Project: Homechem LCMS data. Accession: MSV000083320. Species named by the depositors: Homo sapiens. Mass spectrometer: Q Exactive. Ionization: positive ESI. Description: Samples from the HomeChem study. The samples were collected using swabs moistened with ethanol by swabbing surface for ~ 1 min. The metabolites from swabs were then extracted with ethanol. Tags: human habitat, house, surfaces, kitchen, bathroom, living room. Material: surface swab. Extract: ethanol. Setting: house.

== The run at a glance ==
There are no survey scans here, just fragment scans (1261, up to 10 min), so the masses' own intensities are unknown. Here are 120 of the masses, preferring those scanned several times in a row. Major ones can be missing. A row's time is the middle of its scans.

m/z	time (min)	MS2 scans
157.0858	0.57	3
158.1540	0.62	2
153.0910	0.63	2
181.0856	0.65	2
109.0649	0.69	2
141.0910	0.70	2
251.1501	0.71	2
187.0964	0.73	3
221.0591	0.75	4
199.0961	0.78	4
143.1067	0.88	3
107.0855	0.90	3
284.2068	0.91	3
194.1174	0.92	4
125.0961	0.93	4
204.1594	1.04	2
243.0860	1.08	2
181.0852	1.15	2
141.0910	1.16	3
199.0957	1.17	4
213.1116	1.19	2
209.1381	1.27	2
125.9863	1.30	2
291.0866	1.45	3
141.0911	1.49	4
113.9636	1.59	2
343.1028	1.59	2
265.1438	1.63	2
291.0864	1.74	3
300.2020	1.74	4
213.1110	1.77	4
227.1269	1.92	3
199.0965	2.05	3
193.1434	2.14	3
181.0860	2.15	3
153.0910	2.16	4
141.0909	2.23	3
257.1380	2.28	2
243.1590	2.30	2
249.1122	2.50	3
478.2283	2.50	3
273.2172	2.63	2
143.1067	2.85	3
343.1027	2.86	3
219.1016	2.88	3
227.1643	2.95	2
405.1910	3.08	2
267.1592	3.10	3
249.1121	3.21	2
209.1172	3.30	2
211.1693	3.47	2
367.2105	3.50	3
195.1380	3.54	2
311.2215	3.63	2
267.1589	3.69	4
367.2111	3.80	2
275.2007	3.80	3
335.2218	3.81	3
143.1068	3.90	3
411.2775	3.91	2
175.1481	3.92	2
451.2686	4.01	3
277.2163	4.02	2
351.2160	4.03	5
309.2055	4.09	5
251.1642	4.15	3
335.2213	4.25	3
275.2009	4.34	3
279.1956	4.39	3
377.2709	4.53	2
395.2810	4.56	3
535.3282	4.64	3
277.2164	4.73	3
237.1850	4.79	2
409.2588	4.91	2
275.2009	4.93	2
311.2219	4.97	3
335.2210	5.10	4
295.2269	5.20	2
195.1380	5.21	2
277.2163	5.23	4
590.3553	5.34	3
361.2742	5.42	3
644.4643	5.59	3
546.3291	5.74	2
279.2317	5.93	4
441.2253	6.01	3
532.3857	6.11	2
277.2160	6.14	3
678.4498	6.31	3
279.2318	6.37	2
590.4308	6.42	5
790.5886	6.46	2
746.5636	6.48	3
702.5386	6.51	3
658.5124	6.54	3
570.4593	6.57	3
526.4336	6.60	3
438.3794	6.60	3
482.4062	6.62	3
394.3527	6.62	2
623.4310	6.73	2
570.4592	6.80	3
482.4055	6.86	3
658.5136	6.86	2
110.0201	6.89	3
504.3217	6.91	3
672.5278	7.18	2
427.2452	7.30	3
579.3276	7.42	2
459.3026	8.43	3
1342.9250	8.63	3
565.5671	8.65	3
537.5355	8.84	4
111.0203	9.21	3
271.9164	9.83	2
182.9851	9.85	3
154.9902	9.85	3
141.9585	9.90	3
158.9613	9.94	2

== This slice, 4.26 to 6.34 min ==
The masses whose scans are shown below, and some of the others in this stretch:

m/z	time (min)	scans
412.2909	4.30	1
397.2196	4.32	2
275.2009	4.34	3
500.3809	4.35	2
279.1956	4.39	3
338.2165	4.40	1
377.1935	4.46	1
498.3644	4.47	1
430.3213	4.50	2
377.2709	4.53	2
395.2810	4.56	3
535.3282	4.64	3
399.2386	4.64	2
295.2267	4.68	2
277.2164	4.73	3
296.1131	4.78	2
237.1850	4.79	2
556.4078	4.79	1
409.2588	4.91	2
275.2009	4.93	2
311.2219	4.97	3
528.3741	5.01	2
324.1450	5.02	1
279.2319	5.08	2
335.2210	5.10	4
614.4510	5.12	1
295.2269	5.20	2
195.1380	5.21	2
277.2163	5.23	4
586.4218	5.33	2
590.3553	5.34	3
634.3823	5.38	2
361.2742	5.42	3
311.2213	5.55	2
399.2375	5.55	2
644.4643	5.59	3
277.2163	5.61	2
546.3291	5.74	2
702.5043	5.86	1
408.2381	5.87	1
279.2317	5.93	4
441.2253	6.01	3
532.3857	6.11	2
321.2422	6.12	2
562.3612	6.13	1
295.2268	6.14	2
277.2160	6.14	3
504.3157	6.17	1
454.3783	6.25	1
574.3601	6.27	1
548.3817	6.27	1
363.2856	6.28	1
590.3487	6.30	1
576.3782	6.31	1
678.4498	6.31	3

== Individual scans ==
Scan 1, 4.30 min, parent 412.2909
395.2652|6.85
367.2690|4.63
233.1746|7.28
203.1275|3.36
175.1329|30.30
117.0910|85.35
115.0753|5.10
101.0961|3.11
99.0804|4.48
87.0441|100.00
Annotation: Likely formula C19H38O8 ([M+NH4]+, ion C19H42NO8+).
Candidates for C19H38O8 [M+NH4]+, with the chance of each: CC(O)COC(C)COC(C)COC(C)COC(C)COC(C)COC=O (in silico) (14%); CC(COC(C)COC(C)COC(C)COC(C)COC(C)CO)OC=O (in silico) (6%); other (80%)
Fragment ions: 87.0441 = C4H7O2+; 99.0804 = C6H11O+; 115.0753 = C6H11O2+; 117.0910 = C6H13O2+; 175.1329 = C9H19O3+; 233.1746 = C12H25O4+; 367.2690 = C18H39O7+ (loss of CH3NO); 395.2652 = C19H39O8+ (loss of NH3)

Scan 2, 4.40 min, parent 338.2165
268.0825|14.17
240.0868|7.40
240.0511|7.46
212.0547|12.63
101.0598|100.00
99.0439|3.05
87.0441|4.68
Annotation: Small ions: 101.0598 C5H9O2+. Ranked ion formulas (unconfirmed): C15H32NO7+, score 0.17. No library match.

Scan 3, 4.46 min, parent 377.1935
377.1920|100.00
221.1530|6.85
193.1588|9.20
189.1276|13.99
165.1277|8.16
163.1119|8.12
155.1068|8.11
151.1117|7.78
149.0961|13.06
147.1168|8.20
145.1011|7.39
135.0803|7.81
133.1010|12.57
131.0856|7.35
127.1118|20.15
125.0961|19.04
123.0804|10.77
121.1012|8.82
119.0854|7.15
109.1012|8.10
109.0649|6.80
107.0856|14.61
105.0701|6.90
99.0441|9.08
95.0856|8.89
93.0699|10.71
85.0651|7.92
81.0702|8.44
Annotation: Ion formula C19H30NaO6+; adduct and structure open. Another ion of the same compound would help confirm this.
Fragment ions: 81.0702 = C6H9+; 85.0651 = C5H9O+; 93.0699 = C7H9+; 95.0856 = C7H11+; 99.0441 = C5H7O2+; 105.0701 = C8H9+; 107.0856 = C8H11+; 109.0649 = C7H9O+; 109.1012 = C8H13+; 119.0854 = C9H11+; 121.1012 = C9H13+; 123.0804 = C8H11O+; 125.0961 = C8H13O+; 127.1118 = C8H15O+; 131.0856 = C10H11+; 133.1010 = C10H13+; 135.0803 = C9H11O+; 145.1011 = C11H13+; 147.1168 = C11H15+; 149.0961 = C10H13O+; 151.1117 = C10H15O+; 155.1068 = C9H15O2+; 163.1119 = C11H15O+; 165.1277 = C11H17O+; 189.1276 = C13H17O+; 193.1588 = C13H21O+; 221.1530 = C14H21O2+; 377.1920 = precursor

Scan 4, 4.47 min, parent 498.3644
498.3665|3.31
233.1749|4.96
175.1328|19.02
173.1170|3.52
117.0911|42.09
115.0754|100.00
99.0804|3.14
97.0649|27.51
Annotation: Likely formula C24H48O9 ([M+NH4]+, ion C24H52NO9+).
Fragment ions: 97.0649 = C6H9O+; 115.0754 = C6H11O2+; 117.0911 = C6H13O2+; 175.1328 = C9H19O3+; 233.1749 = C12H25O4+; 498.3665 = precursor

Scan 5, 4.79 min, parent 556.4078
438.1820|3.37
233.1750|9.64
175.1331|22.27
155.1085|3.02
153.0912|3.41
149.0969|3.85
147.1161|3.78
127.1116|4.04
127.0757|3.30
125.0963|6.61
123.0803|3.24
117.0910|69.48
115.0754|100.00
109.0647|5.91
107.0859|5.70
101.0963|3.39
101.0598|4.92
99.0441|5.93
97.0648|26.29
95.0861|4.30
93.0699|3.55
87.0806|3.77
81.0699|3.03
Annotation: Likely formula C27H54O10 ([M+NH4]+, ion C27H58NO10+).
Fragment ions: 95.0861 = C7H11+; 97.0648 = C6H9O+; 99.0441 = C5H7O2+; 101.0598 = C5H9O2+; 107.0859 = C8H11+; 109.0647 = C7H9O+; 115.0754 = C6H11O2+; 117.0910 = C6H13O2+; 125.0963 = C8H13O+; 127.1116 = C8H15O+; 175.1331 = C9H19O3+; 233.1750 = C12H25O4+

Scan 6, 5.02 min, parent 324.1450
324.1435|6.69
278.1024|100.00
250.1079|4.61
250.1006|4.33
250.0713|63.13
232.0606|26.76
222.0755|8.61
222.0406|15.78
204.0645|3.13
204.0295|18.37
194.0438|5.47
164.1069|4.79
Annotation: Ion formula probably C16H22NO6+.
Fragment ions: 164.1069 = C10H14NO+; 194.0438 = C9H8NO4+; 222.0406 = C10H8NO5+; 222.0755 = C11H12NO4+; 250.0713 = C12H12NO5+ (loss of C4H10O); 250.1079 = C13H16NO4+ (loss of C3H6O2); 278.1024 = C14H16NO5+ (loss of C2H6O); 324.1435 = precursor

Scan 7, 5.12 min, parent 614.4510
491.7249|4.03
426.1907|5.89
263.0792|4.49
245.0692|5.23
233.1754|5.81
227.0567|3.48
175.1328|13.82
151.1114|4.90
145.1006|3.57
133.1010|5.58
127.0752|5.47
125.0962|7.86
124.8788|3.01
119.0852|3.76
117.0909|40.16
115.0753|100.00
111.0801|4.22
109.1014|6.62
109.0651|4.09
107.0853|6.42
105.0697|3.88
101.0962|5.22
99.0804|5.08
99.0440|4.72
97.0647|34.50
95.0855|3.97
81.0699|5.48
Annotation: Likely formula C30H60O11 ([M+NH4]+, ion C30H64NO11+). Class: Organooxygen compounds.
Candidates for C30H60O11 [M+NH4]+, with the chance of each: CC(O)COC(C)COC(C)COC(C)COC(C)COC(C)COC(C)COC(C)COC(C)COCC1CO1 (in silico) (14%); CC(CO)OCC(C)OCC(C)OCC(C)OCC(C)OCC(C)OCC(C)OCC(C)OCC(C)OCC1CO1 (in silico) (3%); other (83%)
Fragment ions: 81.0699 = C6H9+; 97.0647 = C6H9O+; 99.0440 = C5H7O2+; 99.0804 = C6H11O+; 101.0962 = C6H13O+; 107.0853 = C8H11+; 109.0651 = C7H9O+; 109.1014 = C8H13+; 111.0801 = C7H11O+; 115.0753 = C6H11O2+; 117.0909 = C6H13O2+; 125.0962 = C8H13O+; 127.0752 = C7H11O2+; 133.1010 = C10H13+; 151.1114 = C10H15O+; 175.1328 = C9H19O3+; 233.1754 = C12H25O4+

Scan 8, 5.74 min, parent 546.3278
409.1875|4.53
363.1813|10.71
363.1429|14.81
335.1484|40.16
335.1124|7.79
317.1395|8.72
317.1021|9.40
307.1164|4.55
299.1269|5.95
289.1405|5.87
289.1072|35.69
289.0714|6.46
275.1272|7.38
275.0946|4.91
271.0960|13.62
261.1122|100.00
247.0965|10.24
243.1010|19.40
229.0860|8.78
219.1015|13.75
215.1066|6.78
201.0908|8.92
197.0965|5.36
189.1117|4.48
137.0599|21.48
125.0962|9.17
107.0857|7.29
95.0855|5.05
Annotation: Small ions: 137.0599 C8H9O2+, 125.0962 C8H13O+, 107.0857 C8H11+, 95.0855 C7H11+. Formula: undetermined. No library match.

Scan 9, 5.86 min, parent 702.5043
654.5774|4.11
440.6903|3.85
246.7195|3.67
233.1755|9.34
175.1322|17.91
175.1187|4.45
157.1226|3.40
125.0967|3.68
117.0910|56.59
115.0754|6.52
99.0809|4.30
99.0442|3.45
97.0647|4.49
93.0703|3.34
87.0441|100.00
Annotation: Small ions: 117.0910 C6H13O2+, 115.0754 C6H11O2+, 87.0441 C4H7O2+. Formula: undetermined. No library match.

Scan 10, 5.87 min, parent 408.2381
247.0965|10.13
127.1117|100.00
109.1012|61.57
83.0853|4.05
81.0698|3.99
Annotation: Ion formula probably C22H34NO6+.
Fragment ions: 83.0853 = C6H11+; 109.1012 = C8H13+; 127.1117 = C8H15O+; 247.0965 = C14H15O4+

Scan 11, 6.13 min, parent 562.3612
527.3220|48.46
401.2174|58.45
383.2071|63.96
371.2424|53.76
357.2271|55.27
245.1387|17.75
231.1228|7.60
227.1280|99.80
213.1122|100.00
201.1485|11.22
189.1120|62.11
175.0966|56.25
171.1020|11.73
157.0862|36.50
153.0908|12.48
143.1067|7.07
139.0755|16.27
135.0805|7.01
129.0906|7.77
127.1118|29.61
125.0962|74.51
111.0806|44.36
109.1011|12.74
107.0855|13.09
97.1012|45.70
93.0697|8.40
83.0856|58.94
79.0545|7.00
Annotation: Ion formula probably C28H52NO10+.
Fragment ions: 79.0545 = C6H7+; 83.0856 = C6H11+; 93.0697 = C7H9+; 97.1012 = C7H13+; 107.0855 = C8H11+; 109.1011 = C8H13+; 111.0806 = C7H11O+; 125.0962 = C8H13O+; 127.1118 = C8H15O+; 129.0906 = C7H13O2+; 135.0805 = C9H11O+; 139.0755 = C8H11O2+; 143.1067 = C8H15O2+; 153.0908 = C9H13O2+; 157.0862 = C8H13O3+; 171.1020 = C9H15O3+; 175.0966 = C8H15O4+; 189.1120 = C9H17O4+; 201.1485 = C11H21O3+; 213.1122 = C11H17O4+; 227.1280 = C12H19O4+; 231.1228 = C11H19O5+; 245.1387 = C12H21O5+; 357.2271 = C19H33O6+; 371.2424 = C20H35O6+; 401.2174 = C20H33O8+; 527.3220 = C28H47O9+ (loss of H2O + NH3)

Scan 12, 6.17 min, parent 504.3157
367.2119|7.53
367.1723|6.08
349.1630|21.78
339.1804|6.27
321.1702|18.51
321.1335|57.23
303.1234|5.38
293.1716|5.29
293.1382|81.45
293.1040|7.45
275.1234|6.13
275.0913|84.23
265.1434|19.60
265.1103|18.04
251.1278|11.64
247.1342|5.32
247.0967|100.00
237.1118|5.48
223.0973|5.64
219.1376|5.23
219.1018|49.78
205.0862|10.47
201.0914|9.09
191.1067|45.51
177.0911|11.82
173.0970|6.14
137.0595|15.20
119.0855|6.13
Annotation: Small ions: 119.0855 C9H11+. Formula: undetermined. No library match.

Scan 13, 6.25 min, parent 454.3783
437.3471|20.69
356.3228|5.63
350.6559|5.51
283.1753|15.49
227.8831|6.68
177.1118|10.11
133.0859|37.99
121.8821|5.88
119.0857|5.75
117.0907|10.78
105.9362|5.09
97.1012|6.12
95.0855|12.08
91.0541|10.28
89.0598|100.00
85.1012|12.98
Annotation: Small ions: 133.0859 C6H13O3+, 119.0857 C9H11+, 117.0907 C6H13O2+, 97.1012 C7H13+, 95.0855 C7H11+, 91.0541 C7H7+, 89.0598 C4H9O2+, 85.1012 C6H13+. Possible markers: 133.0859 (polyethylene glycol unit), 89.0598 (polyethylene glycol unit). Formula: undetermined. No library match.

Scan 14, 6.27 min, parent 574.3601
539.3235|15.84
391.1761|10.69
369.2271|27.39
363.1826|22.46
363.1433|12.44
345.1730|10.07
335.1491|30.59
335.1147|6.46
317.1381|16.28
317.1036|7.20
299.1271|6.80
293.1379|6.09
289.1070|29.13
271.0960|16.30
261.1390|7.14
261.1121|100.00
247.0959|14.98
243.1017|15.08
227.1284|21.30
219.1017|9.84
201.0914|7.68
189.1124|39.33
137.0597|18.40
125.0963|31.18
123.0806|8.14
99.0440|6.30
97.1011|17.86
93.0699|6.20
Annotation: Ion formula probably C30H48N5O6+. The call may need more than this one scan.
Candidates for C30H44N4O6 [M+NH4]+, with the chance of each: Turnagainolide B, CCC(C)C1NC(=O)C(C)NC(=O)C(C(C)C)NC(=O)CC(C=Cc2ccccc2)OC(=O)C(C(C)C)NC1=O (28%); other (72%)
Fragment ions: 93.0699 = C7H9+; 97.1011 = C7H13+; 99.0440 = C5H7O2+; 123.0806 = C8H11O+; 125.0963 = C8H13O+; 137.0597 = C8H9O2+; 189.1124 = C9H17O4+; 201.0914 = C13H13O2+; 219.1017 = C13H15O3+; 243.1017 = C15H15O3+; 247.0959 = C14H15O4+; 261.1121 = C15H17O4+; 261.1390 = C18H17N2+; 271.0960 = C16H15O4+; 289.1070 = C16H17O5+; 293.1379 = C16H21O5+; 299.1271 = C18H19O4+; 317.1381 = C18H21O5+; 335.1491 = C18H23O6+; 363.1433 = C17H21N3O6+•; 539.3235 = C30H43N4O5+ (loss of H2O + NH3)

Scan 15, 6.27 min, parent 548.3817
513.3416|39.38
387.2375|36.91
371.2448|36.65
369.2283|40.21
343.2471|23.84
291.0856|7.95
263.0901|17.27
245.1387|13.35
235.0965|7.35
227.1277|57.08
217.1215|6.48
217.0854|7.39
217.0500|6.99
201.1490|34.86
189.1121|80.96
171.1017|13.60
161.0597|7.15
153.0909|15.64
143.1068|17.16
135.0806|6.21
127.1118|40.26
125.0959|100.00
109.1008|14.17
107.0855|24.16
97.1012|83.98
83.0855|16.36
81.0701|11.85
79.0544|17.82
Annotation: Ion formula probably C28H54NO9+.
Fragment ions: 79.0544 = C6H7+; 81.0701 = C6H9+; 83.0855 = C6H11+; 97.1012 = C7H13+; 107.0855 = C8H11+; 109.1008 = C8H13+; 125.0959 = C8H13O+; 127.1118 = C8H15O+; 135.0806 = C9H11O+; 143.1068 = C8H15O2+; 153.0909 = C9H13O2+; 161.0597 = C10H9O2+; 171.1017 = C9H15O3+; 189.1121 = C9H17O4+; 201.1490 = C11H21O3+; 217.0500 = C12H9O4+; 217.0854 = C13H13O3+; 217.1215 = C14H17O2+; 227.1277 = C12H19O4+; 235.0965 = C13H15O4+; 245.1387 = C12H21O5+; 343.2471 = C19H35O5+; 387.2375 = C20H35O7+; 513.3416 = C28H49O8+ (loss of H2O + NH3)

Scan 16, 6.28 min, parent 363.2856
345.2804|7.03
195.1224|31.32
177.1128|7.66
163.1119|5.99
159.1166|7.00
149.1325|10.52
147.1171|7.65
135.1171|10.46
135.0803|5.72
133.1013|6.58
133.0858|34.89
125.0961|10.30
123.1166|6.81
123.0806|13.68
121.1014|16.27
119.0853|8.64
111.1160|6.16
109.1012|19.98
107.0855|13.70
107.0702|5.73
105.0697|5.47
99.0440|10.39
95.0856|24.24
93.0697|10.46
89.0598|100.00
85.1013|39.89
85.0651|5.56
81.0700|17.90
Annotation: Small ions: 163.1119 C11H15O+, 159.1166 C12H15+, 149.1325 C11H17+, 147.1171 C11H15+, 135.1171 C10H15+, 135.0803 C9H11O+, 133.1013 C10H13+, 133.0858 C6H13O3+, 125.0961 C8H13O+, 123.1166 C9H15+, 123.0806 C8H11O+, 121.1014 C9H13+, 119.0853 C9H11+, 109.1012 C8H13+, 107.0855 C8H11+, 107.0702 C4H11O3+, 105.0697 C8H9+, 99.0440 C5H7O2+, 95.0856 C7H11+, 93.0697 C7H9+, 89.0598 C4H9O2+, 85.1013 C6H13+, 85.0651 C5H9O+, 81.0700 C6H9+. Possible markers: 133.0858 (polyethylene glycol unit), 89.0598 (polyethylene glycol unit). Formula: undetermined. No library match.

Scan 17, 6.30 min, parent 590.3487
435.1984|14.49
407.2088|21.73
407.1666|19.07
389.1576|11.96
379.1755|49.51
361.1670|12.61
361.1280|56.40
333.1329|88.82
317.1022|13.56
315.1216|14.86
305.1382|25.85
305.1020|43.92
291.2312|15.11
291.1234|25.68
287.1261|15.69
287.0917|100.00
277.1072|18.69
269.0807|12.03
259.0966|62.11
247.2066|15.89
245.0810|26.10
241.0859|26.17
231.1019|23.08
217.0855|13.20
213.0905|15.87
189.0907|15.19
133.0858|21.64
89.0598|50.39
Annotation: Small ions: 133.0858 C6H13O3+, 89.0598 C4H9O2+. Possible markers: 133.0858 (polyethylene glycol unit), 89.0598 (polyethylene glycol unit). Formula: undetermined. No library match.

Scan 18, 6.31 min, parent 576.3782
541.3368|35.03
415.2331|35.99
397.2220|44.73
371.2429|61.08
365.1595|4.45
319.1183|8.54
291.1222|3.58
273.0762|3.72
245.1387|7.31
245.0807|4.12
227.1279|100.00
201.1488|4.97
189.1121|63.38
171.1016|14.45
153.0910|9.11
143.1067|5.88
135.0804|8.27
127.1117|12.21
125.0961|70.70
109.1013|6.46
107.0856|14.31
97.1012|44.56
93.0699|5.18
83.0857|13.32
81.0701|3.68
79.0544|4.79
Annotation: Likely formula C26H54O10S ([M+NH4]+, ion C26H58NO10S+). Class: Organic sulfuric acids and derivatives. A better scan would help confirm this.
Candidates for C26H54O10S [M+NH4]+, with the chance of each: CCCCCCCCCCCCCCOCCOCCOCCOCCOCCOCCOS(=O)(=O)O (43%); other (57%)
Fragment ions: 79.0544 = C6H7+; 83.0857 = C6H11+; 93.0699 = C7H9+; 97.1012 = C7H13+; 107.0856 = C8H11+; 109.1013 = C8H13+; 125.0961 = C8H13O+; 127.1117 = C8H15O+; 135.0804 = C9H11O+; 143.1067 = C8H15O2+; 153.0910 = C9H13O2+; 171.1016 = C9H15O3+; 189.1121 = C9H17O4+; 201.1488 = C11H21O3+; 227.1279 = C12H19O4+; 245.1387 = C12H21O5+

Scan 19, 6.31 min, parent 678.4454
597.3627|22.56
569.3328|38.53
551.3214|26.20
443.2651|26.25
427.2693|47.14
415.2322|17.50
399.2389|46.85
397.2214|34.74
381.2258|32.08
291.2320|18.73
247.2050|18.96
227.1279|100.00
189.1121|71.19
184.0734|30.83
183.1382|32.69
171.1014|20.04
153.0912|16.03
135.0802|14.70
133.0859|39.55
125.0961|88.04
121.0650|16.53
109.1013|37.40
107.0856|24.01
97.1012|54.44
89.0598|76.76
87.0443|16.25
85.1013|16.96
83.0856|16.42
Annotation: Small ions: 171.1014 C9H15O3+, 153.0912 C9H13O2+, 135.0802 C9H11O+, 133.0859 C6H13O3+, 125.0961 C8H13O+, 121.0650 C8H9O+, 109.1013 C8H13+, 107.0856 C8H11+, 97.1012 C7H13+, 89.0598 C4H9O2+, 87.0443 C4H7O2+, 85.1013 C6H13+, 83.0856 C6H11+. Possible markers: 133.0859 (polyethylene glycol unit), 89.0598 (polyethylene glycol unit). Formula: undetermined. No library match.

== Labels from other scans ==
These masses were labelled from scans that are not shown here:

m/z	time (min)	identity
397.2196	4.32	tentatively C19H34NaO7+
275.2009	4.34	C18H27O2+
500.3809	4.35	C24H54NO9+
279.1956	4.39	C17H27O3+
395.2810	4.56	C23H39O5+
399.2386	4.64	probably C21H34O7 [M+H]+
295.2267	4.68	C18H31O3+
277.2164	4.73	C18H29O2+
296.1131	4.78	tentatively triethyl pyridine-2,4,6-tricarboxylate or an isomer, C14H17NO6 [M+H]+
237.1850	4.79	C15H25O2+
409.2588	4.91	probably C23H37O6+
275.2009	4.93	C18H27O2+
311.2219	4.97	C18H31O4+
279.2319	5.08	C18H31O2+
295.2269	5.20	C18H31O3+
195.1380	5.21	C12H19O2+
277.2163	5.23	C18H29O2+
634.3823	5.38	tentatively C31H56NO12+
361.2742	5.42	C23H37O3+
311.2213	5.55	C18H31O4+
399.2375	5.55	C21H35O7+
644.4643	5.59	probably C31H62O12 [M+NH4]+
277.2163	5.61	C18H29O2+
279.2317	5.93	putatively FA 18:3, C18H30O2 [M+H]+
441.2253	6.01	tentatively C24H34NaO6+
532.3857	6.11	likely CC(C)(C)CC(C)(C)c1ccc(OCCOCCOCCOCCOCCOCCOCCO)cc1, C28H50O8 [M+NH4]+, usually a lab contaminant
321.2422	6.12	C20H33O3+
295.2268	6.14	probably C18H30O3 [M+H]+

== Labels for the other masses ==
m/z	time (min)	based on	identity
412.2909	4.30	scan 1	probably C19H38O8 [M+NH4]+
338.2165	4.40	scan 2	unassigned
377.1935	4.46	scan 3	probably C19H30NaO6+
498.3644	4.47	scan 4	probably C24H48O9 [M+NH4]+
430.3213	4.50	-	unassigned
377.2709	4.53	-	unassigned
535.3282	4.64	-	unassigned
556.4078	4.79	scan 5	probably C27H54O10 [M+NH4]+
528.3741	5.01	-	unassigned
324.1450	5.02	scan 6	tentatively C16H22NO6+
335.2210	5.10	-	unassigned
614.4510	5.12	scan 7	probably C30H60O11 [M+NH4]+
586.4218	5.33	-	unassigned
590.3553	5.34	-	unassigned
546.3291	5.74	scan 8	unassigned
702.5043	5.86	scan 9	unassigned
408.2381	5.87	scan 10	tentatively C22H34NO6+
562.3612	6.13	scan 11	tentatively C28H52NO10+
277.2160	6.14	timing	probably [M+H-H2O]+ of the molecule that gives 295.2268 (C18H30O3)
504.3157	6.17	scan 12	unassigned
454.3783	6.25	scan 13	unassigned
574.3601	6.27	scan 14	tentatively C30H48N5O6+
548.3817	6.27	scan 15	tentatively C28H54NO9+
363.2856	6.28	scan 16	unassigned
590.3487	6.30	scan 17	unassigned
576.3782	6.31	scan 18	probably C26H54O10S [M+NH4]+
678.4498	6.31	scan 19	unassigned

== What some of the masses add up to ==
- At 6.14 min, 2 masses probably come from one molecule, C18H30O3: 295.2268 [M+H]+ and 277.2160 [M+H-H2O]+.